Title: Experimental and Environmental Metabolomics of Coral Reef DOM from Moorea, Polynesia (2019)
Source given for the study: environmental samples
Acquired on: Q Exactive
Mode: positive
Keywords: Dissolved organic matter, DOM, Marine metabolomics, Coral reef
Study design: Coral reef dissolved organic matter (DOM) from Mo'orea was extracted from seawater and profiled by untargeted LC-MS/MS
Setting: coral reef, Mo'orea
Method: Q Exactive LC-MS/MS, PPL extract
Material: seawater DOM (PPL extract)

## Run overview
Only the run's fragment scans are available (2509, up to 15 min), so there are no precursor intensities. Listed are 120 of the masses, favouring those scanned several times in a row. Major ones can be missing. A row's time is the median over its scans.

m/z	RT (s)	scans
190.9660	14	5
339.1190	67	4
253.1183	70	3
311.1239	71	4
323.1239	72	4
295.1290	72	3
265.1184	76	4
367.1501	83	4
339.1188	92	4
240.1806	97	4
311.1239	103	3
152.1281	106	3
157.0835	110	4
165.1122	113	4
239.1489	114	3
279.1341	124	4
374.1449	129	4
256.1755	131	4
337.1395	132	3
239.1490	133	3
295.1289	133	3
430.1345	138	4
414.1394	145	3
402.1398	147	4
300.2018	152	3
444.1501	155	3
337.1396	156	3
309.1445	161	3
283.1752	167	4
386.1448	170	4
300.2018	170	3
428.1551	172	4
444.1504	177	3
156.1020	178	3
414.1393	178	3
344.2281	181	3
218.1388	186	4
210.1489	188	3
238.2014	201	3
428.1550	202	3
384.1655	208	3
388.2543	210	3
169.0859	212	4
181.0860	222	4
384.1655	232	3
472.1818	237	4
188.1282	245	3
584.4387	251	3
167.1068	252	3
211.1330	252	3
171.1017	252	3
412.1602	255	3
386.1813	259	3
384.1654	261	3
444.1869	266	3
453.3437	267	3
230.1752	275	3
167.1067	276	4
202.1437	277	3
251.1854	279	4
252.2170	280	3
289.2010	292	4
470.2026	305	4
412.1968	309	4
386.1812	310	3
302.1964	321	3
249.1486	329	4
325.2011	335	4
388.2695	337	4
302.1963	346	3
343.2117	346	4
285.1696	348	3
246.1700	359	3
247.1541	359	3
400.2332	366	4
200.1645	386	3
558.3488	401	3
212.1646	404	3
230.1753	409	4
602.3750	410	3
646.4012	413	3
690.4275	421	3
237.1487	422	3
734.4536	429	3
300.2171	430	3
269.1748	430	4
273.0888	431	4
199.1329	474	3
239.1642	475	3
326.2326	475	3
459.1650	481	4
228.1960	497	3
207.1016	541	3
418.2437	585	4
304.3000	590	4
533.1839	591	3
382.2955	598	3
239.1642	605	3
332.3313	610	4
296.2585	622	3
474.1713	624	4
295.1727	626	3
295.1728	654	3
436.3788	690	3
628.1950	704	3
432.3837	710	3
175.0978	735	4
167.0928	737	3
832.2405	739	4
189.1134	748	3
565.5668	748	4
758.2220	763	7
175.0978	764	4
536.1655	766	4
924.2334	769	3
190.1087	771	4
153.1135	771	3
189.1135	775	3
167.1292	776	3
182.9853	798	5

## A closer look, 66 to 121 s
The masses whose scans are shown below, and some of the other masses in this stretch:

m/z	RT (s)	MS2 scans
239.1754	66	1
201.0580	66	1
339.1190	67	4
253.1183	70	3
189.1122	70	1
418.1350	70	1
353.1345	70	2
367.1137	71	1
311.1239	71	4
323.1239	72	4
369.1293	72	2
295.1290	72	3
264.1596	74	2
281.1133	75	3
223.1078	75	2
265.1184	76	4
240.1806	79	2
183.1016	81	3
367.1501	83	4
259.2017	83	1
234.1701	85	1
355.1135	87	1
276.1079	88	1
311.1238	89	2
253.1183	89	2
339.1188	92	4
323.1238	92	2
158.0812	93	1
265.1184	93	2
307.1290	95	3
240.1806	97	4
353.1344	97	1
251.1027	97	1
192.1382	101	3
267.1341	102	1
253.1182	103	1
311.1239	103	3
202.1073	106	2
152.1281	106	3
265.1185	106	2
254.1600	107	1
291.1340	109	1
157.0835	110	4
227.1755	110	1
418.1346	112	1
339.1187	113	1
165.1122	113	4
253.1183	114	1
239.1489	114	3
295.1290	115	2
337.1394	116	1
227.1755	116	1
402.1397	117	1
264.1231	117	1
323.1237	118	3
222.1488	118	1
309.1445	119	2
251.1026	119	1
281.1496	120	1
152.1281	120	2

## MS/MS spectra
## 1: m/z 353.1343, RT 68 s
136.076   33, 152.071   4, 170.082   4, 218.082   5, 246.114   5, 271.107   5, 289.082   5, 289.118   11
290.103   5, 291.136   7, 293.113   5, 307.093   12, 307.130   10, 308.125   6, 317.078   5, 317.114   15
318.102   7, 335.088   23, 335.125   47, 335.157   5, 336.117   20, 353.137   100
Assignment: Precursor loses H2O to 335.125, 2 H2O to 317.114, C2H6O to 307.093, CH2O2 + H2O to 289.118. By mass alone: 152.071 C8H10NO2+, 136.076 C8H10NO+. Possible markers: 136.076 (tyrosine immonium).

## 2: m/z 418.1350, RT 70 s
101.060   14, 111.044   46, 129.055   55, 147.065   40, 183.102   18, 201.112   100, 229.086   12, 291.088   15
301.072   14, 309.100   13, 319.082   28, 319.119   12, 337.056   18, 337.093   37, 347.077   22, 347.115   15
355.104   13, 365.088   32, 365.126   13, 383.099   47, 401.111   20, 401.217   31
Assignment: Likely formula C17H20O11 ([M+NH4]+, ion C17H24NO11+). Confidence 0.88.
Peak assignments:
  101.060: C5H9O2+
  111.044: C6H7O2+
  129.055: C6H9O3+
  147.065: C6H11O4+
  183.102: C10H15O3+
  201.112: C10H17O4+
  229.086: C14H13O3+
  319.082: C16H15O7+
  337.056: C15H13O9+
  347.077: C17H15O8+

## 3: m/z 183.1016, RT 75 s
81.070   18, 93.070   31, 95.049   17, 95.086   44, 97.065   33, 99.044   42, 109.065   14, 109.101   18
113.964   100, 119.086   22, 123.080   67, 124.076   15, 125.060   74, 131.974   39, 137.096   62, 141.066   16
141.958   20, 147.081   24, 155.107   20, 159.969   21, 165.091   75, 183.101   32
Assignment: Likely formula C10H14O3 ([M+H]+, ion C10H15O3+). Confidence 0.82.
Peak assignments:
  81.070: C6H9+
  93.070: C7H9+ (loss of C3H6O3)
  95.049: C6H7O+ (loss of C4H8O2)
  95.086: C7H11+ (loss of C3H4O3)
  97.065: C6H9O+ (loss of C4H6O2)
  99.044: C5H7O2+ (loss of C5H8O)
  109.065: C7H9O+ (loss of C3H6O2)
  109.101: C8H13+ (loss of C2H2O3)
  119.086: C9H11+ (loss of CH2O2 + H2O)
  123.080: C8H11O+ (loss of C2H4O2)
  125.060: C7H9O2+ (loss of C3H6O)
  137.096: C9H13O+ (loss of CH2O2)
  147.081: C10H11O+ (loss of 2 H2O)
  155.107: C9H15O2+ (loss of CO)
  165.091: C10H13O2+ (loss of H2O)
  183.101: C10H15O3+ precursor

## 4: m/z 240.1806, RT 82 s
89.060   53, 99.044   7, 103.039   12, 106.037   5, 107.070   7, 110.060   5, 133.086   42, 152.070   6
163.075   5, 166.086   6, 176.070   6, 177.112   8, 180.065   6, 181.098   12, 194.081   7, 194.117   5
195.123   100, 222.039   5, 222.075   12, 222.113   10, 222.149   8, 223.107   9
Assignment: Likely formula C10H22O5 ([M+NH4]+, ion C10H26NO5+). A better scan would help confirm this. Confidence 0.85.
Peak assignments:
  89.060: C4H9O2+
  99.044: C5H7O2+
  103.039: C4H7O3+
  107.070: C4H11O3+
  177.112: C8H17O4+
  195.123: C8H19O5+ (loss of C2H7N)

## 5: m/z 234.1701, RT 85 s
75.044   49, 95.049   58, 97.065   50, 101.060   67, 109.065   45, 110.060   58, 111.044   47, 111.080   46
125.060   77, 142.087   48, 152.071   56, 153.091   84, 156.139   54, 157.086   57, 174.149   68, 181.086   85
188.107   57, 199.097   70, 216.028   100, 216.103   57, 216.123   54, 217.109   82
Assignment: Ion formula probably C11H24NO4+. Confidence 0.52.
Peak assignments:
  75.044: C3H7O2+
  95.049: C6H7O+
  97.065: C6H9O+
  101.060: C5H9O2+
  109.065: C7H9O+
  110.060: C6H8NO+
  111.044: C6H7O2+
  111.080: C7H11O+
  125.060: C7H9O2+
  153.091: C9H13O2+
  156.139: C9H18NO+ (loss of C2H6O3)
  157.086: C8H13O3+
  174.149: C9H20NO2+ (loss of C2H4O2)

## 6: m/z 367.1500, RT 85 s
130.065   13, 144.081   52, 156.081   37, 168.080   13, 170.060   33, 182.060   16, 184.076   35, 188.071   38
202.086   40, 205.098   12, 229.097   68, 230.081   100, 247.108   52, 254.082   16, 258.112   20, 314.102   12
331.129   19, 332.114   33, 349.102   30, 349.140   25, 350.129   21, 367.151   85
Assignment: Precursor loses H2O to 349.140, H2O + NH3 to 332.114, 2 H2O to 331.129, C6H10O5 to 205.098. Candidate ion formulas, none certain: C17H23N2O7+ 0.83. The first would be C17H22N2O7 as [M+H]+. Under C17H23N2O7+: fragments: 349.140 C17H21N2O6+, 332.114 C17H18NO6+, 331.129 C17H19N2O5+, 314.102 C17H16NO5+, 258.112 C15H16NO3+, 254.082 C15H12NO3+, 247.108 C13H15N2O3+, 230.081 C13H12NO3+, 229.097 C13H13N2O2+, 205.098 C11H13N2O2+, 202.086 C12H12NO2+, 188.071 C11H10NO2+, 184.076 C12H10NO+, 182.060 C12H8NO+, 170.060 C11H8NO+, 168.080 C12H10N+, 156.081 C11H10N+, 144.081 C10H10N+, 130.065 C9H8N+.

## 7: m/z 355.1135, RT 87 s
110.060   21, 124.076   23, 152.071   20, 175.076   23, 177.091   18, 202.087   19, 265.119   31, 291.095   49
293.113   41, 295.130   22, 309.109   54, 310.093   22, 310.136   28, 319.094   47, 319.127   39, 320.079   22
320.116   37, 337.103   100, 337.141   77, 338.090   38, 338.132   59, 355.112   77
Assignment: Likely formula C15H18N2O8 ([M+H]+, ion C15H19N2O8+). Confidence 0.84.
Peak assignments:
  110.060: C6H8NO+
  124.076: C7H10NO+
  152.071: C8H10NO2+
  175.076: C11H11O2+
  177.091: C11H13O2+
  202.087: C12H12NO2+
  265.119: C13H17N2O4+ (loss of C2H2O4)
  291.095: C11H17NO8+•
  293.113: C14H17N2O5+ (loss of CH2O3)
  309.109: C14H17N2O6+ (loss of CH2O2)
  310.093: C14H16NO7+ (loss of CH3NO)
  337.103: C15H17N2O7+ (loss of H2O)
  355.112: C15H19N2O8+ precursor

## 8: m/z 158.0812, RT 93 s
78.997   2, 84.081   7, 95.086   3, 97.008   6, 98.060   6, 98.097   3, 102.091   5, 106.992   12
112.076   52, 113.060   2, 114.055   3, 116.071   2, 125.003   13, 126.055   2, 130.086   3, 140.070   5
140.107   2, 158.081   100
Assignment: [M+H]+ of C7H11NO3: N-acetylproline, CC(=O)N1CCCC1C(=O)O. Confidence 0.91. Class: Carboxylic acids and derivatives.
Peak assignments:
  84.081: C5H10N+ (loss of C2H2O3)
  98.060: C5H8NO+ (loss of C2H4O2)
  102.091: C5H12NO+ (loss of C2O2)
  112.076: C6H10NO+ (loss of CH2O2)
  114.055: C5H8NO2+ (loss of C2H4O)
  116.071: C5H10NO2+ (loss of C2H2O)
  130.086: C6H12NO2+ (loss of CO)
  140.070: C7H10NO2+ (loss of H2O)
  158.081: C7H12NO3+ precursor
Structure candidates for C7H11NO3 [M+H]+, most likely first:
  N-acetylproline, CC(=O)N1CCCC1C(=O)O, p=91%
  not listed, p=9%

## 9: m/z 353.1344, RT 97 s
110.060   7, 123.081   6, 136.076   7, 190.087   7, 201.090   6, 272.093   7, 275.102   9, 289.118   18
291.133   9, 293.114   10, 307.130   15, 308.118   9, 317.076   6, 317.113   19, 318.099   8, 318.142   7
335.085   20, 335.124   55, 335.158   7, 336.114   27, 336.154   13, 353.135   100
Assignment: Ion formula probably C16H21N2O7+. Confidence 0.85.
Peak assignments:
  110.060: C6H8NO+
  123.081: C8H11O+
  136.076: C8H10NO+
  190.087: C11H12NO2+
  201.090: C13H13O2+
  272.093: C15H14NO4+
  289.118: C15H17N2O4+ (loss of CH2O2 + H2O)
  293.114: C14H17N2O5+ (loss of C2H4O2)
  307.130: C15H19N2O5+ (loss of CH2O2)
  317.113: C16H17N2O5+ (loss of 2 H2O)
  335.124: C16H19N2O6+ (loss of H2O)
  353.135: C16H21N2O7+ precursor

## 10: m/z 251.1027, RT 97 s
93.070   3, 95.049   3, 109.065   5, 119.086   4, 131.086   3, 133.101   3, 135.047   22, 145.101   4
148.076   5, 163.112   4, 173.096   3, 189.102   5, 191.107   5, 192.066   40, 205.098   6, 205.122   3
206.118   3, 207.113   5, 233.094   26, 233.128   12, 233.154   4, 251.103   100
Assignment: Ion formula probably C12H15N2O4+.

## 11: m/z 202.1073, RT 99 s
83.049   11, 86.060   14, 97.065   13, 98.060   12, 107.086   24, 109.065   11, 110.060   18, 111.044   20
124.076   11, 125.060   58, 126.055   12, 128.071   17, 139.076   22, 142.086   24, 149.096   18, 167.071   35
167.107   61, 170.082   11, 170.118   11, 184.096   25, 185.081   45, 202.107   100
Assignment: Ion formula C9H16NO4+; adduct and structure open. Confidence 1.00.
Peak assignments:
  83.049: C5H7O+
  97.065: C6H9O+
  107.086: C8H11+ (loss of CH5NO4)
  109.065: C7H9O+ (loss of C2H7NO3)
  111.044: C6H7O2+ (loss of C3H9NO2)
  125.060: C7H9O2+ (loss of C2H7NO2)
  139.076: C8H11O2+ (loss of CH5NO2)
  167.071: C9H11O3+ (loss of H2O + NH3)
  170.082: C8H12NO3+ (loss of CH4O)
  184.096: C9H14NO3+ (loss of H2O)
  185.081: C9H13O4+ (loss of NH3)
  202.107: C9H16NO4+ precursor

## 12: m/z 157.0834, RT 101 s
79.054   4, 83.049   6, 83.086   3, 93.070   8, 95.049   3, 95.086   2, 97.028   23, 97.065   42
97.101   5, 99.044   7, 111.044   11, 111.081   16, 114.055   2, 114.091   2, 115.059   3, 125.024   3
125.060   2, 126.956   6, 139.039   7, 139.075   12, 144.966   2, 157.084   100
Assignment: Ion formula C6H14NaO3+; adduct and structure open. Another ion of the same compound would help confirm this.

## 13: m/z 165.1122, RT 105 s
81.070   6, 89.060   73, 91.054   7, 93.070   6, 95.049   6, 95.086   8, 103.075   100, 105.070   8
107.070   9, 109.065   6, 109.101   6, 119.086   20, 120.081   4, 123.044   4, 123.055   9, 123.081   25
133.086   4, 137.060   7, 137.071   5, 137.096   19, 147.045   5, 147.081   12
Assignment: By mass alone: 107.070 C4H11O3+, 103.075 C5H11O2+, 89.060 C4H9O2+. Possible markers: 89.060 (polyethylene glycol unit). Candidate ion formulas, none certain: C7H17O4+ 0.47.

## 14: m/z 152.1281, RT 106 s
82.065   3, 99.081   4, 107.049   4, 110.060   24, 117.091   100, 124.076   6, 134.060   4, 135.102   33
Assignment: Likely formula C6H14O3 ([M+NH4]+, ion C6H18NO3+). Confidence 0.99.
Peak assignments:
  117.091: C6H13O2+ (loss of H2O + NH3)
  135.102: C6H15O3+ (loss of NH3)
Structure candidates for C6H14O3 [M+NH4]+, most likely first:
  Trimethylolpropane, CCC(CO)(CO)CO, p=25%
  1,1'-oxydi-2-propanol, CC(O)COCC(C)O, p=13%
  3-(3-hydroxypropoxy)propan-1-ol, OCCCOCCCO, p=3%
  not listed, p=59%

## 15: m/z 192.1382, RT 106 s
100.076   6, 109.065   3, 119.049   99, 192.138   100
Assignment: Ion formula C12H18NO+; adduct and structure open. Confidence 1.00. Class: Benzene and substituted derivatives.
Peak assignments:
  100.076: C5H10NO+ (loss of C7H8)
  119.049: C8H7O+ (loss of C4H11N)
  192.138: C12H18NO+ precursor

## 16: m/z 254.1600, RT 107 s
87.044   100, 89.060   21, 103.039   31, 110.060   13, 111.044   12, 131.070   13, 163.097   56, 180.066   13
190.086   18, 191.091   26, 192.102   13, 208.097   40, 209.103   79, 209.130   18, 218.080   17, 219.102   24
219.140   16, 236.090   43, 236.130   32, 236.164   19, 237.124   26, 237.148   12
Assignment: Likely formula C10H20O6 ([M+NH4]+, ion C10H24NO6+).

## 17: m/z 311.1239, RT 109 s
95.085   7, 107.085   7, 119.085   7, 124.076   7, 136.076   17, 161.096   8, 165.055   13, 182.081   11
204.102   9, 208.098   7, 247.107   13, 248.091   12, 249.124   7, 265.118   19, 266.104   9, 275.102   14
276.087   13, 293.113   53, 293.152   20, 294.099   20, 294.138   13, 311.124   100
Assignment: Ion formula C14H19N2O6+; adduct and structure open. Confidence 1.00.
Peak assignments:
  95.085: C7H11+
  107.085: C8H11+
  119.085: C9H11+
  124.076: C7H10NO+
  136.076: C8H10NO+
  161.096: C11H13O+
  165.055: C9H9O3+
  182.081: C9H12NO3+
  204.102: C12H14NO2+
  208.098: C11H14NO3+
  247.107: C13H15N2O3+ (loss of CH2O2 + H2O)
  248.091: C13H14NO4+ (loss of CH5NO2)
  249.124: C13H17N2O3+ (loss of CH2O3)
  265.118: C13H17N2O4+ (loss of CH2O2)
  275.102: C14H15N2O4+ (loss of 2 H2O)
  276.087: C14H14NO5+ (loss of H2O + NH3)
  293.113: C14H17N2O5+ (loss of H2O)
  311.124: C14H19N2O6+ precursor

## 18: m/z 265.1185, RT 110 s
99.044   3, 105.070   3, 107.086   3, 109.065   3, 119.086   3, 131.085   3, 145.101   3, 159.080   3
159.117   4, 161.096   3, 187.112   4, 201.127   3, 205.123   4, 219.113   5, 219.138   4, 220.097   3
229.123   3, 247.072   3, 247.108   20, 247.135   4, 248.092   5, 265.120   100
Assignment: Ion formula C13H17N2O4+; adduct and structure open. Confidence 0.99.
Peak assignments:
  99.044: C5H7O2+
  105.070: C8H9+
  107.086: C8H11+
  109.065: C7H9O+
  119.086: C9H11+
  131.085: C10H11+
  145.101: C11H13+
  159.080: C11H11O+
  159.117: C12H15+
  161.096: C11H13O+
  219.113: C12H15N2O2+ (loss of CH2O2)
  220.097: C12H14NO3+ (loss of CH3NO)
  247.108: C13H15N2O3+ (loss of H2O)
  248.092: C13H14NO4+ (loss of NH3)
  265.120: C13H17N2O4+ precursor

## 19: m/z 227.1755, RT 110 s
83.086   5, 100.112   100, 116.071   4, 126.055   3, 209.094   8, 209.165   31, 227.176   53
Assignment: Ion formula C12H23N2O2+; adduct and structure open. Confidence 1.00.
Peak assignments:
  83.086: C6H11+
  100.112: C6H14N+
  116.071: C5H10NO2+
  209.165: C12H21N2O+ (loss of H2O)
  227.176: C12H23N2O2+ precursor

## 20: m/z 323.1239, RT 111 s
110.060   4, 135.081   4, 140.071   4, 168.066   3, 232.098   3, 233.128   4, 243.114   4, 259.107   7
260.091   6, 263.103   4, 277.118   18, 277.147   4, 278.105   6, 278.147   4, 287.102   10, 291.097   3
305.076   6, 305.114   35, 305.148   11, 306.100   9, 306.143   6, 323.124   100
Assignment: Ion formula C15H19N2O6+; adduct and structure open. Confidence 0.99.
Peak assignments:
  110.060: C6H8NO+
  135.081: C9H11O+
  140.071: C7H10NO2+
  168.066: C8H10NO3+
  233.128: C13H17N2O2+ (loss of C2H2O4)
  243.114: C14H15N2O2+ (loss of CH4O4)
  260.091: C14H14NO4+ (loss of CH5NO2)
  263.103: C13H15N2O4+ (loss of C2H4O2)
  277.118: C14H17N2O4+ (loss of CH2O2)
  287.102: C15H15N2O4+ (loss of 2 H2O)
  291.097: C14H15N2O5+ (loss of CH4O)
  305.114: C15H17N2O5+ (loss of H2O)
  323.124: C15H19N2O6+ precursor

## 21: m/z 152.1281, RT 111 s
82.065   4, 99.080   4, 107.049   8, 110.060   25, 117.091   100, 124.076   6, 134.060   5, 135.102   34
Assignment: Likely formula C6H14O3 ([M+NH4]+, ion C6H18NO3+). Confidence 0.99.
Peak assignments:
  117.091: C6H13O2+ (loss of H2O + NH3)
  135.102: C6H15O3+ (loss of NH3)
Structure candidates for C6H14O3 [M+NH4]+, most likely first:
  Trimethylolpropane, CCC(CO)(CO)CO, p=25%
  1,1'-oxydi-2-propanol, CC(O)COCC(C)O, p=13%
  3-(3-hydroxypropoxy)propan-1-ol, OCCCOCCCO, p=3%
  not listed, p=59%

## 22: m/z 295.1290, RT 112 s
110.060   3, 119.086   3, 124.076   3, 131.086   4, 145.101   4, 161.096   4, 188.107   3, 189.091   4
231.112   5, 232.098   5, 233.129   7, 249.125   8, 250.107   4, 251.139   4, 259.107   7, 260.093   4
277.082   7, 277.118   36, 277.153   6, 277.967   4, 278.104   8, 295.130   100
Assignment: Ion formula C14H19N2O5+; adduct and structure open. Confidence 1.00.
Peak assignments:
  110.060: C6H8NO+
  119.086: C9H11+
  124.076: C7H10NO+
  131.086: C10H11+
  145.101: C11H13+
  161.096: C11H13O+
  188.107: C12H14NO+
  189.091: C12H13O2+
  231.112: C13H15N2O2+ (loss of CH2O2 + H2O)
  232.098: C13H14NO3+ (loss of CH5NO2)
  233.129: C13H17N2O2+ (loss of CH2O3)
  250.107: C13H16NO4+ (loss of CH3NO)
  251.139: C13H19N2O3+ (loss of CO2)
  259.107: C14H15N2O3+ (loss of 2 H2O)
  260.093: C14H14NO4+ (loss of H2O + NH3)
  277.118: C14H17N2O4+ (loss of H2O)
  295.130: C14H19N2O5+ precursor

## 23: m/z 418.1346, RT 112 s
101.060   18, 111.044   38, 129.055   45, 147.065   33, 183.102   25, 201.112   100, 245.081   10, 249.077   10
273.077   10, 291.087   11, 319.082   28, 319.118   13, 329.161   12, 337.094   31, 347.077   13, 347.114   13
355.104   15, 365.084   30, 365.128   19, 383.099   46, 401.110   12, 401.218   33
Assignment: Likely formula C17H20O11 ([M+NH4]+, ion C17H24NO11+). Confidence 0.89.
Peak assignments:
  101.060: C5H9O2+
  111.044: C6H7O2+
  129.055: C6H9O3+
  147.065: C6H11O4+
  183.102: C10H15O3+
  201.112: C10H17O4+
  245.081: C14H13O4+
  249.077: C13H13O5+
  291.087: C15H15O6+
  319.082: C16H15O7+
  347.077: C17H15O8+

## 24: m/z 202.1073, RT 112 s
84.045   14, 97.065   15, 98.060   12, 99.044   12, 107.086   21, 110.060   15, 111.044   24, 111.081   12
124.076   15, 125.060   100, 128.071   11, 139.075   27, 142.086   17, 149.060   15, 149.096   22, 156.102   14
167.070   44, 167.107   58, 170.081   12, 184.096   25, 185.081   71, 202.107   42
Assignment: Ion formula C9H16NO4+; adduct and structure open. Confidence 1.00.
Peak assignments:
  97.065: C6H9O+
  99.044: C5H7O2+
  107.086: C8H11+ (loss of CH5NO4)
  111.044: C6H7O2+ (loss of C3H9NO2)
  111.081: C7H11O+ (loss of C2H5NO3)
  125.060: C7H9O2+ (loss of C2H7NO2)
  139.075: C8H11O2+ (loss of CH5NO2)
  149.060: C9H9O2+ (loss of 2 H2O + NH3)
  156.102: C8H14NO2+ (loss of CH2O2)
  167.070: C9H11O3+ (loss of H2O + NH3)
  170.081: C8H12NO3+ (loss of CH4O)
  184.096: C9H14NO3+ (loss of H2O)
  185.081: C9H13O4+ (loss of NH3)
  202.107: C9H16NO4+ precursor

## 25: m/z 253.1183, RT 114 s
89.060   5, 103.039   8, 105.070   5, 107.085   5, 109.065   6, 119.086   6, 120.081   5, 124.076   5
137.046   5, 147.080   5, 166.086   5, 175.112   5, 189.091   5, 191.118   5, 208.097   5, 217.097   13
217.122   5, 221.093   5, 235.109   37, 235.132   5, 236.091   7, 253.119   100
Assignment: Ion formula C12H17N2O4+; adduct and structure open. Confidence 0.98.
Peak assignments:
  89.060: C4H9O2+
  103.039: C4H7O3+
  105.070: C8H9+
  107.085: C8H11+
  109.065: C7H9O+
  119.086: C9H11+
  120.081: C8H10N+
  124.076: C7H10NO+
  147.080: C10H11O+
  166.086: C9H12NO2+ (loss of C3H5NO2)
  191.118: C11H15N2O+ (loss of CH2O3)
  208.097: C11H14NO3+ (loss of CH3NO)
  217.097: C12H13N2O2+ (loss of 2 H2O)
  221.093: C11H13N2O3+ (loss of CH4O)
  253.119: C12H17N2O4+ precursor

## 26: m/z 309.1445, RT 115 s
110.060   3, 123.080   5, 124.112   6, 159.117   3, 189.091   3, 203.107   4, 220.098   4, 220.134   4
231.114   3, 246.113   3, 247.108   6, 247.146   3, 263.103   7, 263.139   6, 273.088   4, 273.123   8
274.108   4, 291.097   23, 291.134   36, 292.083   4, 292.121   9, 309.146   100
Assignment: Ion formula C15H21N2O5+; adduct and structure open. Confidence 0.98.
Peak assignments:
  110.060: C6H8NO+
  123.080: C8H11O+
  124.112: C8H14N+
  159.117: C12H15+
  189.091: C12H13O2+
  203.107: C13H15O2+
  220.098: C12H14NO3+ (loss of C3H7NO2)
  220.134: C13H18NO2+ (loss of C2H3NO3)
  231.114: C13H15N2O2+ (loss of C2H6O3)
  246.113: C14H16NO3+ (loss of CH5NO2)
  247.108: C13H15N2O3+ (loss of C2H6O2)
  263.103: C13H15N2O4+ (loss of C2H6O)
  263.139: C14H19N2O3+ (loss of CH2O2)
  273.123: C15H17N2O3+ (loss of 2 H2O)
  274.108: C15H16NO4+ (loss of H2O + NH3)
  291.134: C15H19N2O4+ (loss of H2O)
  309.146: C15H21N2O5+ precursor

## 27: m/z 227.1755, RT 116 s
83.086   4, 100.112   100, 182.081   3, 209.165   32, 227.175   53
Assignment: Ion formula C12H23N2O2+; adduct and structure open. Confidence 1.00.
Peak assignments:
  100.112: C6H14N+
  209.165: C12H21N2O+ (loss of H2O)
  227.175: C12H23N2O2+ precursor

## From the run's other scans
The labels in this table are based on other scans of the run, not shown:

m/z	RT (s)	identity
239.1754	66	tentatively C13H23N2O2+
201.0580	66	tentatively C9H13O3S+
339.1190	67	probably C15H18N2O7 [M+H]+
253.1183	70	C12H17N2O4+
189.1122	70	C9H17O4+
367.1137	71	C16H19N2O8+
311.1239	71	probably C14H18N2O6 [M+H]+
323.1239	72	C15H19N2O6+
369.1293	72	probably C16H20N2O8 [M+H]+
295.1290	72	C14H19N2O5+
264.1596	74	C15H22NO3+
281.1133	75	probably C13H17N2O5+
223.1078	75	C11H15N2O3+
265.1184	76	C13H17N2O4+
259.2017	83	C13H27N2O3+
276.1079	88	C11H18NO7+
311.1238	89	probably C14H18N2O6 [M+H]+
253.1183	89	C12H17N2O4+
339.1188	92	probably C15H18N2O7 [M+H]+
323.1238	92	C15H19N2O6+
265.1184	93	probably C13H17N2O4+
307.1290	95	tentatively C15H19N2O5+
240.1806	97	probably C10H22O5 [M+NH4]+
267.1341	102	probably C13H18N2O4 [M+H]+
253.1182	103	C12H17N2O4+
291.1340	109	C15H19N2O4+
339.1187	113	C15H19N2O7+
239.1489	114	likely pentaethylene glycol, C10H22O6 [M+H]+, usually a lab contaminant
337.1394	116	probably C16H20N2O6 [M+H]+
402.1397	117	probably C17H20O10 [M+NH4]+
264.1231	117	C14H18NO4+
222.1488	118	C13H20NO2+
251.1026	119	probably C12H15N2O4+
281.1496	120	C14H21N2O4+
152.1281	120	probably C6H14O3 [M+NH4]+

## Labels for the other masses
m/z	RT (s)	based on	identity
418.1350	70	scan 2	probably C17H20O11 [M+NH4]+
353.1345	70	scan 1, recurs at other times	unassigned (perhaps background, or a peak's tail)
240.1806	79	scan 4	probably C10H22O5 [M+NH4]+
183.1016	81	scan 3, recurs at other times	probably C10H14O3 [M+H]+ (perhaps background, or a peak's tail)
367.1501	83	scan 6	unassigned
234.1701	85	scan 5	tentatively C11H24NO4+
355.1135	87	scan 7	probably C15H18N2O8 [M+H]+
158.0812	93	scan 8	N-acetylproline, C7H11NO3 [M+H]+
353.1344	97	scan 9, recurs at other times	tentatively C16H21N2O7+ (perhaps background, or a peak's tail)
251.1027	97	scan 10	tentatively C12H15N2O4+
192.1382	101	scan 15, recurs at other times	C12H18NO+ (perhaps background, or a peak's tail)
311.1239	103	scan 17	C14H19N2O6+
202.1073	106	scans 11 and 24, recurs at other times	C9H16NO4+ (perhaps background, or a peak's tail)
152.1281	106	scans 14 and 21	probably C6H14O3 [M+NH4]+
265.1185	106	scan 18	C13H17N2O4+
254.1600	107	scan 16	probably C10H20O6 [M+NH4]+
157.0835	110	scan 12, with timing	probably [M+Na]+ of the molecule that gives 152.1281 (C6H14O3)
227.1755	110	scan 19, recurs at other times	C12H23N2O2+ (perhaps background, or a peak's tail)
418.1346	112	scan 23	probably C17H20O11 [M+NH4]+
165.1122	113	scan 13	unassigned
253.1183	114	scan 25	C12H17N2O4+
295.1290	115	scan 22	C14H19N2O5+
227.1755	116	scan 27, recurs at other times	C12H23N2O2+ (perhaps background, or a peak's tail)
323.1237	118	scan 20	C15H19N2O6+
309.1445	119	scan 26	C15H21N2O5+

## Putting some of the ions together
- At 106 s, 2 masses probably come from one molecule, C6H14O3: 152.1281 [M+NH4]+ and 157.0835 [M+Na]+.